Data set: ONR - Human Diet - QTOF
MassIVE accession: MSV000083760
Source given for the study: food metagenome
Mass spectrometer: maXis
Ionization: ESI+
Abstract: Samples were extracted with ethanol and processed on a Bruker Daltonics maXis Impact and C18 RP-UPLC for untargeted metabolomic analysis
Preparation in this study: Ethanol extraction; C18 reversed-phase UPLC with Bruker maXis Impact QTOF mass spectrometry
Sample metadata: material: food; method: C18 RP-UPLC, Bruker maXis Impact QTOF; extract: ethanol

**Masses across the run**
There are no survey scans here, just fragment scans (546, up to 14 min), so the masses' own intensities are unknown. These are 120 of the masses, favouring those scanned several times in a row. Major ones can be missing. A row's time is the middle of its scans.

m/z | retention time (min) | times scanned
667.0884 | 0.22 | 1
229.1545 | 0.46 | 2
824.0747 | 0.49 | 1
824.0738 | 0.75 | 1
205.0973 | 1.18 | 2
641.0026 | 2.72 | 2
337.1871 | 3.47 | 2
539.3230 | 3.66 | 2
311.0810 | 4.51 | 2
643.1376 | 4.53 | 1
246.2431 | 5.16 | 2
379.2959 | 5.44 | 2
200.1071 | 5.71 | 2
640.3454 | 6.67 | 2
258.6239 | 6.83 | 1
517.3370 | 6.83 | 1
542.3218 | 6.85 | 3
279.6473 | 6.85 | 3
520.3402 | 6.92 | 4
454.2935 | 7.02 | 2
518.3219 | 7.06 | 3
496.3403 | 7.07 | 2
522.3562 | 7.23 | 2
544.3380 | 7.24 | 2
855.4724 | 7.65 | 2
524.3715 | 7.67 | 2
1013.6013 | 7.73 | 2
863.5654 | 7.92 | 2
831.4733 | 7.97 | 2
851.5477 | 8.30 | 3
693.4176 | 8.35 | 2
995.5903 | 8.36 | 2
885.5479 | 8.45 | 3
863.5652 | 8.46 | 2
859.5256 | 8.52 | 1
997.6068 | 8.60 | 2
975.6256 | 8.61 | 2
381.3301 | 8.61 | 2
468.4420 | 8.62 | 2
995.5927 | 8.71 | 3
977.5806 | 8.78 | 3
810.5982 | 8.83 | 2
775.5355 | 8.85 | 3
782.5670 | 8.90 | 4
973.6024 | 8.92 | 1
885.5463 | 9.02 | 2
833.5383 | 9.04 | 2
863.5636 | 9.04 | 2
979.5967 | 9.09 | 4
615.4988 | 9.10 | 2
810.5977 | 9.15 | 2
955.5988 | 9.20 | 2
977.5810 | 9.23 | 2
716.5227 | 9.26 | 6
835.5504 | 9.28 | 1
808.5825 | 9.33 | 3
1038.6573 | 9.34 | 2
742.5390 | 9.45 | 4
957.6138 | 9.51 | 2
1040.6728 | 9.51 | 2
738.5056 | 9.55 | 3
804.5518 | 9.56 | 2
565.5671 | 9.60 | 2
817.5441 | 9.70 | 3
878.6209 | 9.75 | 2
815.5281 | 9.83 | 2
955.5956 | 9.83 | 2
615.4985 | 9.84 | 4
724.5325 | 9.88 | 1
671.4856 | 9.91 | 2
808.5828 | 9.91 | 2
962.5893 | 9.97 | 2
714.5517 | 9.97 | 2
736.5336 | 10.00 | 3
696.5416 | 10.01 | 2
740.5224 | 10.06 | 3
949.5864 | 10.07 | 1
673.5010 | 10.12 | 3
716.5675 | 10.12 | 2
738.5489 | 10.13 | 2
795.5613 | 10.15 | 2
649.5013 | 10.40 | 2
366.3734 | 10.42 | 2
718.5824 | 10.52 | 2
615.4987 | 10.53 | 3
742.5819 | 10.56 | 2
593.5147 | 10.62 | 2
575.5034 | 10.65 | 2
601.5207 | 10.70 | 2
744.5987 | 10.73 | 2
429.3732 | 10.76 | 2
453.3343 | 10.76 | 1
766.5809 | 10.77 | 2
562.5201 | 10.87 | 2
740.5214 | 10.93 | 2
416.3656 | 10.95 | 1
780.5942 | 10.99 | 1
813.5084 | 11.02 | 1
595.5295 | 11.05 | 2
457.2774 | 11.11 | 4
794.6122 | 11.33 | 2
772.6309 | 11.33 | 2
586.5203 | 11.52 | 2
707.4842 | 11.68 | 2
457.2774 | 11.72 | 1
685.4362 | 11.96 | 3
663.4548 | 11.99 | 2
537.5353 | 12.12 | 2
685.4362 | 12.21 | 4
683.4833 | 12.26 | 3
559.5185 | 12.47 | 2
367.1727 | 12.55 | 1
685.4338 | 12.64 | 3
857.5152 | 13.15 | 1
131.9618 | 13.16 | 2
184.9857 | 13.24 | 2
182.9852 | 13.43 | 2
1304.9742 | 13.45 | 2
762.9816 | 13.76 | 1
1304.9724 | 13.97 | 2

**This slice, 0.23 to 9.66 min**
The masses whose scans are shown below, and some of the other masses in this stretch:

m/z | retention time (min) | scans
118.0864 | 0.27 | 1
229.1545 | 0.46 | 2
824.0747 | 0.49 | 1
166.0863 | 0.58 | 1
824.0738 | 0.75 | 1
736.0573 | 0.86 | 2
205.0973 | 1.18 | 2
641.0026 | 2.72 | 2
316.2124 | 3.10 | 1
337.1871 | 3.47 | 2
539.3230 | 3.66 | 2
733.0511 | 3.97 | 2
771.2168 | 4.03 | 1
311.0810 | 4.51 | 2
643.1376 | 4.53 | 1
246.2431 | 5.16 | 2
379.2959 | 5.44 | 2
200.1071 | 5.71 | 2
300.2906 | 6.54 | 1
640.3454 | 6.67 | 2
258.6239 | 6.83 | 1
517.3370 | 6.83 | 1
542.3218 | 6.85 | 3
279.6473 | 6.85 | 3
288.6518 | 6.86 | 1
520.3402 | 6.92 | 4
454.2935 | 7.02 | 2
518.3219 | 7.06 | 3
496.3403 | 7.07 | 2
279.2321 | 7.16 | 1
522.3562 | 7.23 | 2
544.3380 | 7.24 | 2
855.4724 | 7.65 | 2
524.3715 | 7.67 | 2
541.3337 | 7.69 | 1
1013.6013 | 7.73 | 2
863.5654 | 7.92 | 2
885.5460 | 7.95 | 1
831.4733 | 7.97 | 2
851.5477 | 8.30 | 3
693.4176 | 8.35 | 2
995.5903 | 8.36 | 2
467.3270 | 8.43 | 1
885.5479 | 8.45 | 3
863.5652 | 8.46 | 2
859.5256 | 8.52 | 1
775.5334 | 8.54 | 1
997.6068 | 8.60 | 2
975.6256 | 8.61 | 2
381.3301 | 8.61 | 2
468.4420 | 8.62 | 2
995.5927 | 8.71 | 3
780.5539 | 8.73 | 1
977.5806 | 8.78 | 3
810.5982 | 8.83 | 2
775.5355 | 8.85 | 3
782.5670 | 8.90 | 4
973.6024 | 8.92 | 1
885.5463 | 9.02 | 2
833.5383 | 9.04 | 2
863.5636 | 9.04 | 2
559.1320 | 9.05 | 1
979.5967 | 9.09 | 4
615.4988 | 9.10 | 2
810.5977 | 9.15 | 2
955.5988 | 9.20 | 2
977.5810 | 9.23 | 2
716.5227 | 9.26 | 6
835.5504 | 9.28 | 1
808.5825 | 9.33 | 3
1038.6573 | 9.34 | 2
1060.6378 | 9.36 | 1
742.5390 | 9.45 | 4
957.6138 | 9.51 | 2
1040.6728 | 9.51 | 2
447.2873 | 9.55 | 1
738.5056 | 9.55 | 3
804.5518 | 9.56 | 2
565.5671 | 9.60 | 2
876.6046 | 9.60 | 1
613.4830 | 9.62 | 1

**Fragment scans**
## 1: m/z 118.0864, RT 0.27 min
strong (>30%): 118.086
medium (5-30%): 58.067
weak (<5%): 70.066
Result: The ion is C5H12NO2+. A better scan would help confirm this.

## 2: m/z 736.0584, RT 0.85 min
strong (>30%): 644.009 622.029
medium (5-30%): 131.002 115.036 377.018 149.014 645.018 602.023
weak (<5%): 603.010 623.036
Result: Formula candidates: C20H28NNaO25P+, score 0.26. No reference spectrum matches.

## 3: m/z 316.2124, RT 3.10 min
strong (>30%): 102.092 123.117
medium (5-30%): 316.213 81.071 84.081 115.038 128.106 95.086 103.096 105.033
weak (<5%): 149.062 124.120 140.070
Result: Fragments: 123.117 C9H15+, 105.033 C7H5O+, 102.092 C5H12NO+, 95.086 C7H11+, 84.081 C5H10N+. C16H30NO5+; most likely C16H29NO5 as [M+H]+. No structure assigned. Estimated probability 0.90. Likely class: Fatty Acyls.
Candidates for C16H29NO5 [M+H]+, with the chance of each: COC(=O)CCC(=O)OCCN1C(C)(C)CC(O)CC1(C)C, p=0.11; CC1(C)CC(OC(=O)CCCC(=O)O)CC(C)(C)N1CCO (in silico), p=0.03; COC(=O)CCC(=O)OC1CC(C)(C)N(CCO)C(C)(C)C1 (in silico), p=0.03; not listed, p=0.83

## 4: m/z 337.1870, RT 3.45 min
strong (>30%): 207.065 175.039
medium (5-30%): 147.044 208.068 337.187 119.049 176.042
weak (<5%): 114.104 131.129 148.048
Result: Tentatively Sinapoylagmatine, COc1cc(C=CC(=O)NCCCCN=C(N)N)cc(OC)c1O (C16H24N4O4, [M+H]+). Estimated probability 0.66. Likely class: Cinnamic acids and derivatives.
Candidates for C16H24N4O4 [M+H]+, with the chance of each: Sinapoylagmatine, COc1cc(C=CC(=O)NCCCCN=C(N)N)cc(OC)c1O, p=0.66; not listed, p=0.34

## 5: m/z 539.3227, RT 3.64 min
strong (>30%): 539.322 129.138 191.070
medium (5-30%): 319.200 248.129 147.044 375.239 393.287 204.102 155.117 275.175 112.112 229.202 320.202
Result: C30H43N4O5+; most likely C30H42N4O5 as [M+H]+. No structure assigned. Estimated probability 0.99.
Candidates for C30H42N4O5 [M+H]+, with the chance of each: COc1ccc(C=CC(=O)N2CCCCNCCCNC(c3ccc(O)cc3)CC(=O)NCCC2)cc1OC (in silico), p=0.13; not listed, p=0.87

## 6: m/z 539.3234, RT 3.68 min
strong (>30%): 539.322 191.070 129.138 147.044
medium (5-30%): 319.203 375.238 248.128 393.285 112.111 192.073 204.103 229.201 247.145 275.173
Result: C30H43N4O5+; most likely C30H42N4O5 as [M+H]+. No structure assigned. Estimated probability 0.99.
Candidates for C30H42N4O5 [M+H]+, with the chance of each: COc1ccc(C=CC(=O)N2CCCCNCCCNC(c3ccc(O)cc3)CC(=O)NCCC2)cc1OC (in silico), p=0.13; not listed, p=0.87

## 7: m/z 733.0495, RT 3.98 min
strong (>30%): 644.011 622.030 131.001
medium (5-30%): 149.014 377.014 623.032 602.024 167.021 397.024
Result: Formula candidates: C17H27N4O24P2+, score 0.13. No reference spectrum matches.

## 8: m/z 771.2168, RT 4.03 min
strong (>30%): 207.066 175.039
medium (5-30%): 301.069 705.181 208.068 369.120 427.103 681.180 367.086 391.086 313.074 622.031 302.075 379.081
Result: The ion is C37H39O18+. Estimated probability 1.00.

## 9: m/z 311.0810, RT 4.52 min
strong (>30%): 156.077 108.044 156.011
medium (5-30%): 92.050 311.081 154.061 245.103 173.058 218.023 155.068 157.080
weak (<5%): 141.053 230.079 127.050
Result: Fragment formulas: 245.103 C12H13N4O2+, 156.077 C6H10N3O2+, 156.011 C6H6NO2S+, 154.061 C6H8N3O2+, 108.044 C6H6NO+, 92.050 C6H6N+. Likely Sulfadimethoxine, COc1cc(NS(=O)(=O)c2ccc(N)cc2)nc(OC)n1 (C12H14N4O4S, [M+H]+). Estimated probability 0.79. Likely class: Benzene and substituted derivatives.
Candidates for C12H14N4O4S [M+H]+, with the chance of each: Sulfadimethoxine, COc1cc(NS(=O)(=O)c2ccc(N)cc2)nc(OC)n1, p=0.79; sulphamoprine, COc1cc(OC)nc(NS(=O)(=O)c2ccc(N)cc2)n1, p=0.09; Sulfadoxine, COc1ncnc(NS(=O)(=O)c2ccc(N)cc2)c1OC, p=0.05; not listed, p=0.07

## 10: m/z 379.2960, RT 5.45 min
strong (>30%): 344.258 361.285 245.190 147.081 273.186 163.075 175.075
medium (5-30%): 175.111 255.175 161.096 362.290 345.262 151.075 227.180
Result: Precursor loses H2O to 361.285, H2O + NH3 to 344.258. C22H39N2O3+; most likely C22H38N2O3 as [M+H]+. No structure assigned. Estimated probability 0.77.

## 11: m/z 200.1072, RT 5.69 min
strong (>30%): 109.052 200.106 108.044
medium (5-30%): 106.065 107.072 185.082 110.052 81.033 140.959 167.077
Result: Fragment formulas: 108.044 C6H6NO+, 106.065 C7H8N+. [M+H]+ of C13H13NO; a weak lead is 3-(4-methylanilino)phenol, Cc1ccc(Nc2cccc(O)c2)cc1 or something close to it. Estimated probability 0.51. Likely class: Benzene and substituted derivatives.

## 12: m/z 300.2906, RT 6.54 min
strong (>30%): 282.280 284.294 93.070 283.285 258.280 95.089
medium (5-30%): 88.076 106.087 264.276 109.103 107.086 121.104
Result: Fragment formulas: 282.280 C18H36NO+, 258.280 C16H36NO+, 93.070 C7H9+, 88.076 C4H10NO+. The ion is C18H38NO2+. Estimated probability 1.00.

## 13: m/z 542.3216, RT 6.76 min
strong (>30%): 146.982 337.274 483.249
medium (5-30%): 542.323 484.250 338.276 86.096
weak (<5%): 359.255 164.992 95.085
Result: Precursor loses C3H9N to 483.249. C26H50NNaO7P+; most likely C26H50NO7P as [M+Na]+. No structure assigned. Estimated probability 1.00.

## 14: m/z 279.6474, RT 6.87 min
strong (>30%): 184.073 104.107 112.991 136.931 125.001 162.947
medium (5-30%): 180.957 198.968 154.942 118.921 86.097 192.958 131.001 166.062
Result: No formula scored well. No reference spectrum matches.

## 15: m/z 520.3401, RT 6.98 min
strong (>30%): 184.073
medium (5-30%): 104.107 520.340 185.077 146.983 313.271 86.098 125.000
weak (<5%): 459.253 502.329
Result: This mass peaks at the same time as that of scan 13, and together they fit one molecule, C26H50NO7P, as [M+Na]+ there and [M+H]+ here. A weak lead: LPC 18:2, C26H50NO7P, [M+H]+. Estimated probability 0.54.

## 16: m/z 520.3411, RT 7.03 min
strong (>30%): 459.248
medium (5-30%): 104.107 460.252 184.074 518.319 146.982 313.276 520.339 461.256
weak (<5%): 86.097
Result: This mass peaks at the same time as that of scan 13, and the two masses fit one molecule, C26H50NO7P, as [M+Na]+ there and [M+H]+ here. So this ion is probably C26H51NO7P+.

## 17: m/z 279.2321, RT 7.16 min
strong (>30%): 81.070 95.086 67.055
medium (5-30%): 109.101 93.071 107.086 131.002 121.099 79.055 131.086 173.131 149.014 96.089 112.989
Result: Fragments: 109.101 C8H13+, 95.086 C7H11+, 81.070 C6H9+, 67.055 C5H7+. The ion is C18H31O2+. Estimated probability 1.00. Likely class: Fatty Acyls.

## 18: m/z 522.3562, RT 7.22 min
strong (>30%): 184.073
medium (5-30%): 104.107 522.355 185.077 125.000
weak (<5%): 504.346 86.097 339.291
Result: LPC 18:1, C26H52NO7P, [M+H]+; lysophosphatidylcholine by its class-specific fragments.

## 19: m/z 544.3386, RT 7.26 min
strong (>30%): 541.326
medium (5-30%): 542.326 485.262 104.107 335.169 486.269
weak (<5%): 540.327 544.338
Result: Elutes with scan 18, and the two masses fit one molecule, C26H52NO7P, as [M+H]+ there and [M+Na]+ here. So this ion is probably C26H52NNaO7P+.

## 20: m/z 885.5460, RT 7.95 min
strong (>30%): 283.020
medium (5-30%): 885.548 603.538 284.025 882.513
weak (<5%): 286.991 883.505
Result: C45H83NaO13P+; most likely C45H83O13P as [M+Na]+. No structure assigned. Estimated probability 0.95. Likely class: Glycerophospholipids.

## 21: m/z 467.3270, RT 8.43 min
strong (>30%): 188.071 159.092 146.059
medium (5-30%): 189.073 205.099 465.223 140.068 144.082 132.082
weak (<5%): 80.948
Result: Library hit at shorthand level: FA 18:2 amide of tryptophan | C29H42N2O3 | [M+H]+. The chain is known only by its carbons and double bonds.

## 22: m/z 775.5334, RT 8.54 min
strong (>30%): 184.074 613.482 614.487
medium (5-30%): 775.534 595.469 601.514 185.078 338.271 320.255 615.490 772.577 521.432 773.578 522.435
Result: Precursor loses C6H10O5 to 613.482, C6H12O6 to 595.469. No formula scored well. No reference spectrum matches.

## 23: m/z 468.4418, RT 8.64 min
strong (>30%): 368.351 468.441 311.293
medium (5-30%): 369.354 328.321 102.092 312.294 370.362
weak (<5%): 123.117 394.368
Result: Best ion formula, uncertain: C29H58NO3+. This spectrum alone may not be enough to confirm it.

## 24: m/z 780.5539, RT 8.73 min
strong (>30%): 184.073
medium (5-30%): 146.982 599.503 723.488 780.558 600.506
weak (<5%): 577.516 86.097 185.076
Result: Assigned product ions: 599.503 C39H67O4+, 184.073 C5H15NO4P+. [M+H]+ of PC 36:5, C44H78NO8P. Estimated probability 0.98.

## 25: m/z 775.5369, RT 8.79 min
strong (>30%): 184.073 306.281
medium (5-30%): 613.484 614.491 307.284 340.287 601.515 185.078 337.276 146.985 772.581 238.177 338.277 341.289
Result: Precursor loses C6H10O5 to 613.484. No formula scored well. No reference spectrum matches.

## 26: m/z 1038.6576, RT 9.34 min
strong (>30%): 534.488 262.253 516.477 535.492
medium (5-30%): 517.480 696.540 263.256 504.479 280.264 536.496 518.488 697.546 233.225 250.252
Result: C52H96NO19+; most likely C52H95NO19 as [M+H]+. No structure assigned. Some main peaks are unassigned, so the spectrum may be mixed.

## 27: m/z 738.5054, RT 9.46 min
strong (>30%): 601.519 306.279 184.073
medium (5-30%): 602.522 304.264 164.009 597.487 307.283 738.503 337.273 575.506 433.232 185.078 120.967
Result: Precursor loses C2H8NO4P to 597.487. Best ion formula, uncertain: C39H74NNaO8P+. Estimated probability 0.71. Likely class: Glycerophospholipids.

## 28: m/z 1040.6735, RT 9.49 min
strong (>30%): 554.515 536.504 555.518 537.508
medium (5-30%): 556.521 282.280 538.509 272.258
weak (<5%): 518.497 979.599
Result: Assigned ions: 282.280 C18H36NO+, 272.258 C16H34NO2+. Best ion formula, uncertain: C52H98NO19+. Some main peaks are unassigned, so the spectrum may be mixed.

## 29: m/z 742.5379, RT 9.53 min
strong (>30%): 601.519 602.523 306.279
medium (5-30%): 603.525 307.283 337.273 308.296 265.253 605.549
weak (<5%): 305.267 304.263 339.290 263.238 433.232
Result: PE 36:3, C41H76NO8P, [M+H]+; phosphatidylethanolamine by its class-specific fragments.

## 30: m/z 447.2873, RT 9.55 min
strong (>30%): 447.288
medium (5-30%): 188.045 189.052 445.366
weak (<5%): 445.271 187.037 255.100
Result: C28H40NaO3+; most likely C28H40O3 as [M+Na]+. No structure assigned. Estimated probability 0.77. Likely class: Prenol lipids. A better scan would help confirm this.
Candidates for C28H40O3 [M+Na]+, with the chance of each: COC1=CC(=O)C(C)=C(CC=C(C)CCC=C(C)CCC=C(C)CCC=C(C)C)C1=O, p=0.19; not listed, p=0.81

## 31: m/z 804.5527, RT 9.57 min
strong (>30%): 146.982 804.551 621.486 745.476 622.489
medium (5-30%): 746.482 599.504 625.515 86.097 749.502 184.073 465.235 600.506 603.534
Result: A weak lead: PC 36:4, C44H80NO8P, [M+Na]+. Estimated probability 0.59.

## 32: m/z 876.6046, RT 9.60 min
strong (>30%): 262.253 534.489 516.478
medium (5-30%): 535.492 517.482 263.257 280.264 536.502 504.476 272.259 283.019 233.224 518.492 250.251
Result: A weak lead: Hex2Cer 34:2;O3, C46H85NO14, [M+H]+. Estimated probability 0.67.

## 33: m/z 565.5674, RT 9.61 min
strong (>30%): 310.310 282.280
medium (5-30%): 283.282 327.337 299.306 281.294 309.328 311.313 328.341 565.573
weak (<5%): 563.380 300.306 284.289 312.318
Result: Best ion formula, uncertain: C36H73N2O2+. This spectrum alone may not be enough to confirm it. Estimated probability 0.83.
Candidates for C36H72N2O2 [M+H]+, with the chance of each: N-[2-(hexadecanoylamino)ethyl]octadecanamide, CCCCCCCCCCCCCCCCCC(=O)NCCNC(=O)CCCCCCCCCCCCCCC, p=0.11; CCCCCCCCCCCCCCCC(=O)NCCN(CC)C(=O)CCCCCCCCCCCCCCC (in silico), p=0.05; not listed, p=0.84

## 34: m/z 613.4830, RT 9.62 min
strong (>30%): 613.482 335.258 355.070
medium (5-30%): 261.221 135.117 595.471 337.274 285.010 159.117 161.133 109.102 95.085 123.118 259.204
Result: Assigned ions: 595.471 C39H63O4+, 335.258 C21H35O3+, 261.221 C18H29O+, 135.117 C10H15+. C39H65O5+; most likely C39H64O5 as [M+H]+. No structure assigned. Estimated probability 0.96. Likely class: Glycerolipids.

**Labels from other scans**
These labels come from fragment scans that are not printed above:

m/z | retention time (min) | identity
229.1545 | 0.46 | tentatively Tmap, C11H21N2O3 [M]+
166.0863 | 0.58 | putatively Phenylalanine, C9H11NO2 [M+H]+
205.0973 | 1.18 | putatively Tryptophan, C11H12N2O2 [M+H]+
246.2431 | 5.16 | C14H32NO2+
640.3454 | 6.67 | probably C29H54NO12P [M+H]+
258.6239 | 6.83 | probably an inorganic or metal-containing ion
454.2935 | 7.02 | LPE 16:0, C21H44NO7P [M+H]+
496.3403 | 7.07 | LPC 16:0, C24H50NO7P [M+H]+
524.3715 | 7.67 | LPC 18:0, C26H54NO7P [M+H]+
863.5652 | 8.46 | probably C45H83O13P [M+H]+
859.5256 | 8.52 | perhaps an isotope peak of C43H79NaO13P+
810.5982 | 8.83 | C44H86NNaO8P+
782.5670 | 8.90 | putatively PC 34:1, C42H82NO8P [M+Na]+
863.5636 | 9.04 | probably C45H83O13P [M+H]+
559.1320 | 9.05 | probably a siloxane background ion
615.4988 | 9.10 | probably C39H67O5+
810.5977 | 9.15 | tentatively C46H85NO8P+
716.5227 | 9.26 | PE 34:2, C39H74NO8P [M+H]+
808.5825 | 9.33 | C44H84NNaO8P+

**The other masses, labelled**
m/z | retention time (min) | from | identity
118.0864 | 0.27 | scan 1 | probably C5H12NO2+
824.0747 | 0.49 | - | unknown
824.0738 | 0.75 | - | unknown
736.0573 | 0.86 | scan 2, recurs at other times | unknown (perhaps background, or a peak's tail)
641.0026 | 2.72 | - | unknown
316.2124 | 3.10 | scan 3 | probably C16H29NO5 [M+H]+
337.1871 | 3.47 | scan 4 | tentatively Sinapoylagmatine, C16H24N4O4 [M+H]+
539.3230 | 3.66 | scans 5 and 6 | probably C30H42N4O5 [M+H]+
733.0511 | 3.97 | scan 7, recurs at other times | unknown (perhaps background, or a peak's tail)
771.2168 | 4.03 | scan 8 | C37H39O18+
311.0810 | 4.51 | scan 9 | likely Sulfadimethoxine, C12H14N4O4S [M+H]+, often an added standard
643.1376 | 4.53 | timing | probably [2M+Na]+ of the molecule that gives 311.0810 (likely Sulfadimethoxine), often an added standard
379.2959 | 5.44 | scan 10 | probably C22H38N2O3 [M+H]+
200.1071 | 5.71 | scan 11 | tentatively 3-(4-methylanilino)phenol or an isomer, C13H13NO [M+H]+
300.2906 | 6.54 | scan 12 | C18H38NO2+
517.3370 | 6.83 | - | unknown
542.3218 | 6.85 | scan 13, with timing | probably [M+Na]+ of the molecule that gives 520.3402 (tentatively LPC 18:2)
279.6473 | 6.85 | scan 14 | unknown
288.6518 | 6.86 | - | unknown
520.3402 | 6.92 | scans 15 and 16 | tentatively LPC 18:2, C26H50NO7P [M+H]+
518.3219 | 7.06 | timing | probably [M+Na]+ of the molecule that gives 496.3403 (LPC 16:0)
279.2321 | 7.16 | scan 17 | C18H31O2+
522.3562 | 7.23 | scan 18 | LPC 18:1, C26H52NO7P [M+H]+
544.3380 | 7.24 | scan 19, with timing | probably [M+Na]+ of the molecule that gives 522.3562 (LPC 18:1)
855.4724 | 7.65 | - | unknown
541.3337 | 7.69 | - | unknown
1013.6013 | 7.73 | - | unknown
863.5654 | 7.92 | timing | probably [M+H]+ of the molecule that gives 885.5460 (C45H83O13P)
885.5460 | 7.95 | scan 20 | probably C45H83O13P [M+Na]+
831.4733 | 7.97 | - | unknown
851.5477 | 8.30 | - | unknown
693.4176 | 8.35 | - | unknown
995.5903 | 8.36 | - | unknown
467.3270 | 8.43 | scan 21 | putatively FA 18:2 amide of tryptophan, C29H42N2O3 [M+H]+
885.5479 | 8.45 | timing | probably [M+Na]+ of the molecule that gives 863.5652 (C45H83O13P)
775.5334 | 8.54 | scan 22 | unknown
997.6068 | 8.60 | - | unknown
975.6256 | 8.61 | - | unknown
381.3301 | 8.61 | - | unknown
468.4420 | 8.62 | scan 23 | tentatively C29H58NO3+
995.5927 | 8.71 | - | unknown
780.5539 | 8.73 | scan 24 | PC 36:5, C44H78NO8P [M+H]+
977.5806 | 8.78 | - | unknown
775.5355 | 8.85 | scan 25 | unknown
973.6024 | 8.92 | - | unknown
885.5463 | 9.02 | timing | probably [M+Na]+ of the molecule that gives 863.5636 (C45H83O13P)
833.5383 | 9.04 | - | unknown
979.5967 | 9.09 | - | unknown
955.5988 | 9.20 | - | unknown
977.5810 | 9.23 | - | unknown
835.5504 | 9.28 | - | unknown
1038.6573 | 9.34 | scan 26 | probably C52H95NO19 [M+H]+ (the spectrum may be mixed)
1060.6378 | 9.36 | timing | probably [M+Na]+ of the molecule that gives 1038.6573 (C52H95NO19)
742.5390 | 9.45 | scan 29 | PE 36:3, C41H76NO8P [M+H]+
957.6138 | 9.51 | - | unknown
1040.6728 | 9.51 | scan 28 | tentatively C52H98NO19+ (the spectrum may be mixed)
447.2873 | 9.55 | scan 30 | probably C28H40O3 [M+Na]+
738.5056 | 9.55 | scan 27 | tentatively C39H74NNaO8P+
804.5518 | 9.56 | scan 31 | tentatively PC 36:4, C44H80NO8P [M+Na]+
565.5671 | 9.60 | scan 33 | tentatively C36H73N2O2+
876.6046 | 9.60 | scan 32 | tentatively Hex2Cer 34:2;O3, C46H85NO14 [M+H]+
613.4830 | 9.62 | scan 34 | probably C39H64O5 [M+H]+

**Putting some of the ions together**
- At 4.51 min, 2 masses probably come from one molecule, likely Sulfadimethoxine (C12H14N4O4S), often an added standard: 311.0810 [M+H]+ and 643.1376 [2M+Na]+.
- At 6.92 min, 2 masses probably come from one molecule, tentatively LPC 18:2 (C26H50NO7P): 520.3402 [M+H]+ and 542.3218 [M+Na]+.
- At 7.07 min, 2 masses probably come from one molecule, LPC 16:0 (C24H50NO7P): 496.3403 [M+H]+ and 518.3219 [M+Na]+.
- At 7.23 min, 2 masses probably come from one molecule, LPC 18:1 (C26H52NO7P): 522.3562 [M+H]+ and 544.3380 [M+Na]+.
- At 7.95 min, 2 masses probably come from one molecule, C45H83O13P: 885.5460 [M+Na]+ and 863.5654 [M+H]+.
- At 8.46 min, 2 masses probably come from one molecule, C45H83O13P: 863.5652 [M+H]+ and 885.5479 [M+Na]+.
- At 9.04 min, 2 masses probably come from one molecule, C45H83O13P: 863.5636 [M+H]+ and 885.5463 [M+Na]+.
- At 9.34 min, 2 masses probably come from one molecule, C52H95NO19: 1038.6573 [M+H]+ and 1060.6378 [M+Na]+.